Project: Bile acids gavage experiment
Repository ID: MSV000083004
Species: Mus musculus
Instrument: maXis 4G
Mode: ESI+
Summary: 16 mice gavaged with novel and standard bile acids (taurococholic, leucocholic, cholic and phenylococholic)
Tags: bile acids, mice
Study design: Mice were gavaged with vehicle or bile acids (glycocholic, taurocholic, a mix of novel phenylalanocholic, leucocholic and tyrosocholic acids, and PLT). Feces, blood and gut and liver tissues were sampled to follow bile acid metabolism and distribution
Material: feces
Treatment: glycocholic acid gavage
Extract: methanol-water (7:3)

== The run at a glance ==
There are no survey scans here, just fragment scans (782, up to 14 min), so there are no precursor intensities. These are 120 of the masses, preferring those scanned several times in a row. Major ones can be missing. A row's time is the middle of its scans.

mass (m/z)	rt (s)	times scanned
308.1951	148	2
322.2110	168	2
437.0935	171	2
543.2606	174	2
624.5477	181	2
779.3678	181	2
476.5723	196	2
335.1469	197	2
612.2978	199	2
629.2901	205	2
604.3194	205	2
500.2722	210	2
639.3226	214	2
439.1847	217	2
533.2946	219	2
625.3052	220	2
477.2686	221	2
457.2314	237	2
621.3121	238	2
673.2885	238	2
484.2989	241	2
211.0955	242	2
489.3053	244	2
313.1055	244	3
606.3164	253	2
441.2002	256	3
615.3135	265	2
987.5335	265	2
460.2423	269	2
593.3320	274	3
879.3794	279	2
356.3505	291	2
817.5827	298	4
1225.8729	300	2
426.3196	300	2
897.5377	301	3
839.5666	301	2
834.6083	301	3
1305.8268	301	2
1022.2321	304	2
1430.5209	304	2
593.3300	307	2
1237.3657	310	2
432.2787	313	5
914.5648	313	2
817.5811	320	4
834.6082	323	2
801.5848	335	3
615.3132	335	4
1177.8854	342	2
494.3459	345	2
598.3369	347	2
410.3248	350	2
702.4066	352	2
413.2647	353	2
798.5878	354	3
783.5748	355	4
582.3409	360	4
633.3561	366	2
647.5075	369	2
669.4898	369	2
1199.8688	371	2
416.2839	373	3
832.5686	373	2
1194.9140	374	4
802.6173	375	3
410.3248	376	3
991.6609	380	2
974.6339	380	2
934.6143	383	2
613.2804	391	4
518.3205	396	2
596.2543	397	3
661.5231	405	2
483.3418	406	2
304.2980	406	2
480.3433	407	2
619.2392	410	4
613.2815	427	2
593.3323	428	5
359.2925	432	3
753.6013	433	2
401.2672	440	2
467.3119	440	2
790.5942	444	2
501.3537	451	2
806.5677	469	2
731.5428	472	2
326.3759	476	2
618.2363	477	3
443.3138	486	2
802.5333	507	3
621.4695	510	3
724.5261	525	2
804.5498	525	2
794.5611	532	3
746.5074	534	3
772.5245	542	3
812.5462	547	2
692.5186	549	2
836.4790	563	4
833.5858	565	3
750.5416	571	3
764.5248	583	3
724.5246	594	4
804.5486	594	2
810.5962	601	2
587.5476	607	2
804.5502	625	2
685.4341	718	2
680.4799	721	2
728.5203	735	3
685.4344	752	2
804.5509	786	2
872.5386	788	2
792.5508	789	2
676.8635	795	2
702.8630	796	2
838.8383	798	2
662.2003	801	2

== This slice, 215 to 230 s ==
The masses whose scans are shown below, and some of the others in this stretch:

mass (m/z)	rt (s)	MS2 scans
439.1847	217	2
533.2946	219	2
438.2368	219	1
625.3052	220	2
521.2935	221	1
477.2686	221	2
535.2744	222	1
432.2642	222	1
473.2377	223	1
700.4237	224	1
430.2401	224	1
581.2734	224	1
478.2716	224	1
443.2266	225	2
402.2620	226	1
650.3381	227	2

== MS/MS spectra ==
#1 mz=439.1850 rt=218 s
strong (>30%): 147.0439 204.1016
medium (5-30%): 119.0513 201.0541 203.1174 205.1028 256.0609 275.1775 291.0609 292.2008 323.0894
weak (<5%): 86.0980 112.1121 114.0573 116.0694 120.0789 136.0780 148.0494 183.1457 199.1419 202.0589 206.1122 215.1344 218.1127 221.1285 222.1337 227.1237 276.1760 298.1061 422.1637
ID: Likely formula C24H26N2O6 ([M+H]+, ion C24H27N2O6+). A better scan would help confirm this.
Peak formulas, by exact mass: m/z 147.0439 C9H7O2+; m/z 201.0541 C12H9O3+; m/z 203.1174 C12H15N2O+; m/z 204.1016 C12H14NO2+; m/z 256.0609 C14H10NO4+ loss of C10H17NO2; m/z 275.1775 C16H23N2O2+ loss of C8H4O4; m/z 291.0609 C13H11N2O6+ loss of C11H16

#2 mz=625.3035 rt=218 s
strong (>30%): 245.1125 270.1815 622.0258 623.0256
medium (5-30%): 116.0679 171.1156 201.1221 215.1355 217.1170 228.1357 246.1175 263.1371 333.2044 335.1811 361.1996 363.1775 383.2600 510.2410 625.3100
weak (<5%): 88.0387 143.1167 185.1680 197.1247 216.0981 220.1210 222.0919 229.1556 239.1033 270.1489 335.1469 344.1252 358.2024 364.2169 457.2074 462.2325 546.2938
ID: Tentative composition C29H45N4O11+. A better scan would help confirm this. Some main peaks are unassigned, so the spectrum may be mixed.

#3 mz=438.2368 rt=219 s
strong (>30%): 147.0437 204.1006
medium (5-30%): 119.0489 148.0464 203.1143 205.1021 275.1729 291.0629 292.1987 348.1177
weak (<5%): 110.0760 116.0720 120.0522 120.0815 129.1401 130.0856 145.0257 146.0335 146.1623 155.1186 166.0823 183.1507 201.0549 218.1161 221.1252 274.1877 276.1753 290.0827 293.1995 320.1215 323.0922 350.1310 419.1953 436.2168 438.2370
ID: Likely Dicoumaroyl Spermidine, O=C(C=Cc1ccc(O)cc1)NCCCCNCCCNC(=O)C=Cc1ccc(O)cc1 (C25H31N3O4, [M+H]+).
Candidates for C25H31N3O4 [M+H]+, with the chance of each: Dicoumaroyl Spermidine, O=C(C=Cc1ccc(O)cc1)NCCCCNCCCNC(=O)C=Cc1ccc(O)cc1 (76%); O=C1CC(c2ccc(O)cc2)NCCCN(C(=O)C=Cc2ccc(O)cc2)CCCCN1 (7%); other (17%)
Peak formulas, by exact mass: m/z 119.0489 C8H7O+ (*C=Cc1ccc(O)cc1); m/z 147.0437 C9H7O2+ coumaroyl acylium; m/z 201.0549 C12H9O3+; m/z 438.2370 precursor

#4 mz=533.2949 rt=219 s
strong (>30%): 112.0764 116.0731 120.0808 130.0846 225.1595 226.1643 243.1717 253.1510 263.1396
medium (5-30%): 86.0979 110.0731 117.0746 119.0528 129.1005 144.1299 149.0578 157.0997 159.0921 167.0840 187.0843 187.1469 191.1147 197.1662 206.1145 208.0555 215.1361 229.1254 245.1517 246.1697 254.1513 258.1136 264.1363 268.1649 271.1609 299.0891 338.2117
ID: Likely formula C27H40N4O7 ([M+H]+, ion C27H41N4O7+).
Peak formulas, by exact mass: m/z 112.0764 C6H10NO+; m/z 120.0808 C8H10N+; m/z 159.0921 C10H11N2+; m/z 191.1147 C6H15N4O3+; m/z 197.1662 C11H21N2O+; m/z 206.1145 C7H16N3O4+; m/z 208.0555 C5H10N3O6+; m/z 225.1595 C12H21N2O2+; m/z 243.1717 C12H23N2O3+; m/z 245.1517 C11H21N2O4+; m/z 246.1697 C12H24NO4+; m/z 253.1510 C8H21N4O5+; m/z 254.1513 C12H20N3O3+; m/z 258.1136 C15H16NO3+; m/z 263.1396 C14H19N2O3+; m/z 268.1649 C13H22N3O3+; m/z 271.1609 C8H23N4O6+; m/z 299.0891 C12H15N2O7+; m/z 338.2117 C22H28NO2+ loss of C5H13N3O5

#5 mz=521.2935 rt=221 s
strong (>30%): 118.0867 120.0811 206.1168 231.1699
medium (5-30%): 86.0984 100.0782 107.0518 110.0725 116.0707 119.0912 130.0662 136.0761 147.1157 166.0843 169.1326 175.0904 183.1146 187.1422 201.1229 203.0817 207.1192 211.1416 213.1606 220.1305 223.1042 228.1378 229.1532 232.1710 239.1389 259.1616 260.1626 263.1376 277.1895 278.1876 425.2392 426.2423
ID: Likely formula C26H40N4O7 ([M+H]+, ion C26H41N4O7+). Likely class: Carboxylic acids and derivatives. A better scan would help confirm this.
Peak formulas, by exact mass: m/z 116.0707 C5H10NO2+; m/z 118.0867 C5H12NO2+; m/z 120.0811 C8H10N+; m/z 130.0662 C9H8N+; m/z 136.0761 C8H10NO+; m/z 169.1326 C9H17N2O+; m/z 201.1229 C9H17N2O3+; m/z 203.0817 C11H11N2O2+; m/z 211.1416 C6H19N4O4+; m/z 213.1606 C11H21N2O2+; m/z 220.1305 C8H18N3O4+; m/z 223.1042 C6H15N4O5+; m/z 228.1378 C15H18NO+; m/z 231.1699 C11H23N2O3+; m/z 239.1389 C12H19N2O3+; m/z 263.1376 C14H19N2O3+; m/z 278.1876 C15H24N3O2+; m/z 425.2392 C20H33N4O6+ loss of C6H8O

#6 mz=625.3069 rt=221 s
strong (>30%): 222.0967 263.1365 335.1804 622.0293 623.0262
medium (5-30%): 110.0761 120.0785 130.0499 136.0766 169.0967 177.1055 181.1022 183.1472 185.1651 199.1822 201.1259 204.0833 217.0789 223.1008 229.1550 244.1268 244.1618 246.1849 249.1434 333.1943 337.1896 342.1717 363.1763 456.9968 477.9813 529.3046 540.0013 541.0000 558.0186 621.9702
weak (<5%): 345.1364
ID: Tentative composition C29H45N4O11+. A better scan would help confirm this.
Peak formulas, by exact mass: m/z 130.0499 C5H8NO3+; m/z 136.0766 C8H10NO+; m/z 169.0967 C8H13N2O2+; m/z 181.1022 C14H13+; m/z 185.1651 C10H21N2O+; m/z 199.1822 C11H23N2O+; m/z 222.0967 C8H16NO6+; m/z 229.1550 C11H21N2O3+; m/z 246.1849 C16H24NO+; m/z 249.1434 C10H21N2O5+; m/z 263.1365 C9H19N4O5+; m/z 342.1717 C20H24NO4+; m/z 345.1364 C19H21O6+; m/z 363.1763 C15H27N2O8+

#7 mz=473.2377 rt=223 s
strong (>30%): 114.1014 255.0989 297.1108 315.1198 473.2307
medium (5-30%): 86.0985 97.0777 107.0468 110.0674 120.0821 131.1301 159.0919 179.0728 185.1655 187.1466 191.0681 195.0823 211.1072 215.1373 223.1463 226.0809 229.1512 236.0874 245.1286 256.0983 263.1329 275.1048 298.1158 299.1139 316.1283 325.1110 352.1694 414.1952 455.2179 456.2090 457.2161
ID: Tentative composition C24H33N4O6+.
Peak formulas, by exact mass: m/z 107.0468 C5H5N3+•; m/z 120.0821 C8H10N+; m/z 131.1301 C5H15N4+; m/z 159.0919 C10H11N2+; m/z 185.1655 C10H21N2O+; m/z 191.0681 C6H11N2O5+; m/z 211.1072 C10H15N2O3+; m/z 226.0809 C9H12N3O4+; m/z 236.0874 C7H14N3O6+; m/z 245.1286 C14H17N2O2+; m/z 255.0989 C11H15N2O5+; m/z 256.0983 C15H14NO3+; m/z 263.1329 C18H17NO+•; m/z 275.1048 C14H15N2O4+ loss of C10H18N2O2; m/z 315.1198 C16H17N3O4+•; m/z 316.1283 C16H18N3O4+ loss of C8H15NO2; m/z 325.1110 C22H15NO2+•

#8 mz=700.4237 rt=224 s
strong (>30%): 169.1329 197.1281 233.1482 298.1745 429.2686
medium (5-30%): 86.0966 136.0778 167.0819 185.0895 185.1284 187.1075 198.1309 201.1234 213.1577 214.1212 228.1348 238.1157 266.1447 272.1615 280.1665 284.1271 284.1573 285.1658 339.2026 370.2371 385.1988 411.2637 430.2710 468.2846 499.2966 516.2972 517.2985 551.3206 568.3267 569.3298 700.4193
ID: Tentative composition C32H58N7O10+.
Peak formulas, by exact mass: m/z 86.0966 C5H12N+; m/z 167.0819 C8H11N2O2+; m/z 169.1329 C9H17N2O+; m/z 185.1284 C9H17N2O2+; m/z 187.1075 C8H15N2O3+; m/z 197.1281 C10H17N2O2+; m/z 201.1234 C9H17N2O3+; m/z 228.1348 C10H18N3O3+; m/z 238.1157 C6H16N5O5+; m/z 266.1447 C8H20N5O5+; m/z 280.1665 C14H22N3O3+; m/z 284.1573 C8H22N5O6+; m/z 411.2637 C20H35N4O5+; m/z 499.2966 C20H43N4O10+; m/z 700.4193 precursor

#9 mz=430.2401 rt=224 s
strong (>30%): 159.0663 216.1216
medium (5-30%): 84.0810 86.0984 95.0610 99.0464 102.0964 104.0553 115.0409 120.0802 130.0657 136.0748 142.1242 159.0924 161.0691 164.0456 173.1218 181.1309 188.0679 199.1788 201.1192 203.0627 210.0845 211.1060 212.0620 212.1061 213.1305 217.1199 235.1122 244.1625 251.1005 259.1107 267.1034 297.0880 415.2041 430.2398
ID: Tentative composition C22H32N5O4+. A better scan would help confirm this.
Peak formulas, by exact mass: m/z 84.0810 C5H10N+; m/z 95.0610 C5H7N2+; m/z 120.0802 C8H10N+; m/z 130.0657 C9H8N+; m/z 159.0924 C10H11N2+; m/z 164.0456 C7H6N3O2+; m/z 181.1309 C5H17N4O3+; m/z 188.0679 C6H10N3O4+; m/z 217.1199 C9H17N2O4+; m/z 235.1122 C17H15O+ loss of C5H17N5O3; m/z 259.1107 C19H15O+; m/z 267.1034 C17H15O3+ loss of C5H17N5O

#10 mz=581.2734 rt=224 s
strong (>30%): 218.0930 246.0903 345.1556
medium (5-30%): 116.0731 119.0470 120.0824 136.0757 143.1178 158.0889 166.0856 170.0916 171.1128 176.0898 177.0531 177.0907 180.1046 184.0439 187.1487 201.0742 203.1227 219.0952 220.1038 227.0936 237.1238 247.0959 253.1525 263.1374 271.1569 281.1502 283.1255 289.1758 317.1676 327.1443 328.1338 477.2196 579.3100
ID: Unknown.

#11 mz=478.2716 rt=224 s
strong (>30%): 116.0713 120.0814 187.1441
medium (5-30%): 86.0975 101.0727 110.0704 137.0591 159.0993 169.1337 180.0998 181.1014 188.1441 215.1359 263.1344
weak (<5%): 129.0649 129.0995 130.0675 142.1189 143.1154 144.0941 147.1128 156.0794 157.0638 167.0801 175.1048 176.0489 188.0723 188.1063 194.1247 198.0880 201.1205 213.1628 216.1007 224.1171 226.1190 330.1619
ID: Low-mass fragments fit 120.0814 C8H10N+, 116.0713 C5H10NO2+, 86.0975 C5H12N+. Commonly read as 120.0814 (phenylalanine immonium), though other structures fit.

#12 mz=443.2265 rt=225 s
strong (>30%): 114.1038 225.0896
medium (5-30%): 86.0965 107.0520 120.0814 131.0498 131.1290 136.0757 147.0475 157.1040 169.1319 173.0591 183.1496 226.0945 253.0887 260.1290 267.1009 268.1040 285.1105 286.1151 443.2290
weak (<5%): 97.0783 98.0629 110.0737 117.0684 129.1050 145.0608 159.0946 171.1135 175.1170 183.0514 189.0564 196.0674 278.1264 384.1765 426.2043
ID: Likely formula C23H30N4O5 ([M+H]+, ion C23H31N4O5+).
Peak formulas, by exact mass: m/z 86.0965 C5H12N+; m/z 120.0814 C8H10N+; m/z 131.0498 C9H7O+; m/z 131.1290 C5H15N4+; m/z 136.0757 C8H10NO+; m/z 171.1135 C8H15N2O2+; m/z 173.0591 C11H9O2+; m/z 183.1496 C10H19N2O+; m/z 225.0896 C13H11N3O+•; m/z 260.1290 C15H18NO3+ loss of C8H13N3O2; m/z 267.1009 C17H15O3+ loss of C6H16N4O2; m/z 426.2043 C23H28N3O5+ loss of NH3; m/z 443.2290 precursor

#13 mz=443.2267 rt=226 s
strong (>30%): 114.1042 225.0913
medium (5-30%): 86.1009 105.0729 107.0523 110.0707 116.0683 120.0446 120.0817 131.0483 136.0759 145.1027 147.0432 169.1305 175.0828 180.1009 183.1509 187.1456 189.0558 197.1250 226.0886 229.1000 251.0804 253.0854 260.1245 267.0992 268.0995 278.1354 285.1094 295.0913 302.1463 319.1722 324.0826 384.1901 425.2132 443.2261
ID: Likely formula C23H30N4O5 ([M+H]+, ion C23H31N4O5+). A better scan would help confirm this.
Peak formulas, by exact mass: m/z 110.0707 C5H8N3+; m/z 120.0446 C7H6NO+; m/z 120.0817 C8H10N+; m/z 136.0759 C8H10NO+; m/z 175.0828 C5H11N4O3+; m/z 183.1509 C10H19N2O+; m/z 187.1456 C9H19N2O2+; m/z 189.0558 C11H9O3+; m/z 197.1250 C5H17N4O4+; m/z 225.0913 C15H13O2+; m/z 229.1000 C18H13+; m/z 251.0804 C15H11N2O2+ loss of C8H20N2O3; m/z 253.0854 C16H13O3+ loss of C7H18N4O2; m/z 260.1245 C10H18N3O5+ loss of C13H13N; m/z 267.0992 C12H15N2O5+ loss of C11H16N2; m/z 285.1094 C15H15N3O3+•; m/z 384.1901 C21H26N3O4+ loss of C2H5NO; m/z 443.2261 precursor

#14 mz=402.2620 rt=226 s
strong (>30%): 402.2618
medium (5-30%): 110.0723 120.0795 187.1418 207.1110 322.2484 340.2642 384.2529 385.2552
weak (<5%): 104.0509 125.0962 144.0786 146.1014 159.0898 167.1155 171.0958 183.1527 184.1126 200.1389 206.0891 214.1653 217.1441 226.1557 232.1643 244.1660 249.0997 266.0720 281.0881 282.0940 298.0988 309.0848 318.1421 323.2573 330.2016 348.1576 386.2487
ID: Losses from the precursor: H2O to 384.2529. Low-mass fragments fit 104.0509 C7H6N+.

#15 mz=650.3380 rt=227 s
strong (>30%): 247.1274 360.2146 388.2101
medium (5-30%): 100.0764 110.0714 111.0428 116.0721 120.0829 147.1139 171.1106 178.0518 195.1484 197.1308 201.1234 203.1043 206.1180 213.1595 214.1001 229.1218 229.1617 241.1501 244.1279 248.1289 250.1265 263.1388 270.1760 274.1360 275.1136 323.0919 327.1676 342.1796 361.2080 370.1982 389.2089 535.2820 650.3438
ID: Likely formula C31H47N5O10 ([M+H]+, ion C31H48N5O10+).
Peak formulas, by exact mass: m/z 100.0764 C5H10NO+; m/z 110.0714 C5H8N3+; m/z 147.1139 C6H15N2O2+; m/z 201.1234 C9H17N2O3+; m/z 203.1043 C8H15N2O4+; m/z 206.1180 C12H16NO2+; m/z 213.1595 C11H21N2O2+; m/z 229.1218 C15H17O2+; m/z 241.1501 C7H21N4O5+; m/z 244.1279 C10H18N3O4+; m/z 263.1388 C14H19N2O3+; m/z 270.1760 C8H24N5O5+; m/z 360.2146 C16H30N3O6+; m/z 361.2080 C15H29N4O6+; m/z 370.1982 C17H28N3O6+; m/z 389.2089 C21H29N2O5+; m/z 650.3438 precursor

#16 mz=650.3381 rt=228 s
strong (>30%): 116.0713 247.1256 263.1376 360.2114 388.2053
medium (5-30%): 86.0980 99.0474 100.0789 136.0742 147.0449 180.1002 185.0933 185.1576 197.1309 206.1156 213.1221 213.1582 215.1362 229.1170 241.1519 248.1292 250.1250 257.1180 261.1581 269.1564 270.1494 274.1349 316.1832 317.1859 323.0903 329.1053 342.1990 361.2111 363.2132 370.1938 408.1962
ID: Likely formula C31H47N5O10 ([M+H]+, ion C31H48N5O10+).
Peak formulas, by exact mass: m/z 116.0713 C5H10NO2+; m/z 147.0449 C9H7O2+; m/z 185.0933 C8H13N2O3+; m/z 241.1519 C7H21N4O5+; m/z 257.1180 C16H17O3+; m/z 270.1494 C17H20NO2+; m/z 317.1859 C18H25N2O3+; m/z 370.1938 C12H28N5O8+; m/z 388.2053 C12H30N5O9+; m/z 408.1962 C16H30N3O9+

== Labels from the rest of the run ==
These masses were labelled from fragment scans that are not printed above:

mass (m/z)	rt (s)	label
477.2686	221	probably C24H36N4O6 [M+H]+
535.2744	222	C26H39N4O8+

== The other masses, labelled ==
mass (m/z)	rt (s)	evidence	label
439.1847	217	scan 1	probably C24H26N2O6 [M+H]+
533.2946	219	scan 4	probably C27H40N4O7 [M+H]+
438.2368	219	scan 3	likely Dicoumaroyl Spermidine, C25H31N3O4 [M+H]+
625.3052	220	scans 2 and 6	tentatively C29H45N4O11+ (the spectrum may be mixed)
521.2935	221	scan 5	probably C26H40N4O7 [M+H]+
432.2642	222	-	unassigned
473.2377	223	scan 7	tentatively C24H33N4O6+
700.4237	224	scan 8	tentatively C32H58N7O10+
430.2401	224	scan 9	tentatively C22H32N5O4+
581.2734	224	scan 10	unassigned
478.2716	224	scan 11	unassigned
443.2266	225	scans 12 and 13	probably C23H30N4O5 [M+H]+
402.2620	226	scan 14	unassigned
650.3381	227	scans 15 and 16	probably C31H47N5O10 [M+H]+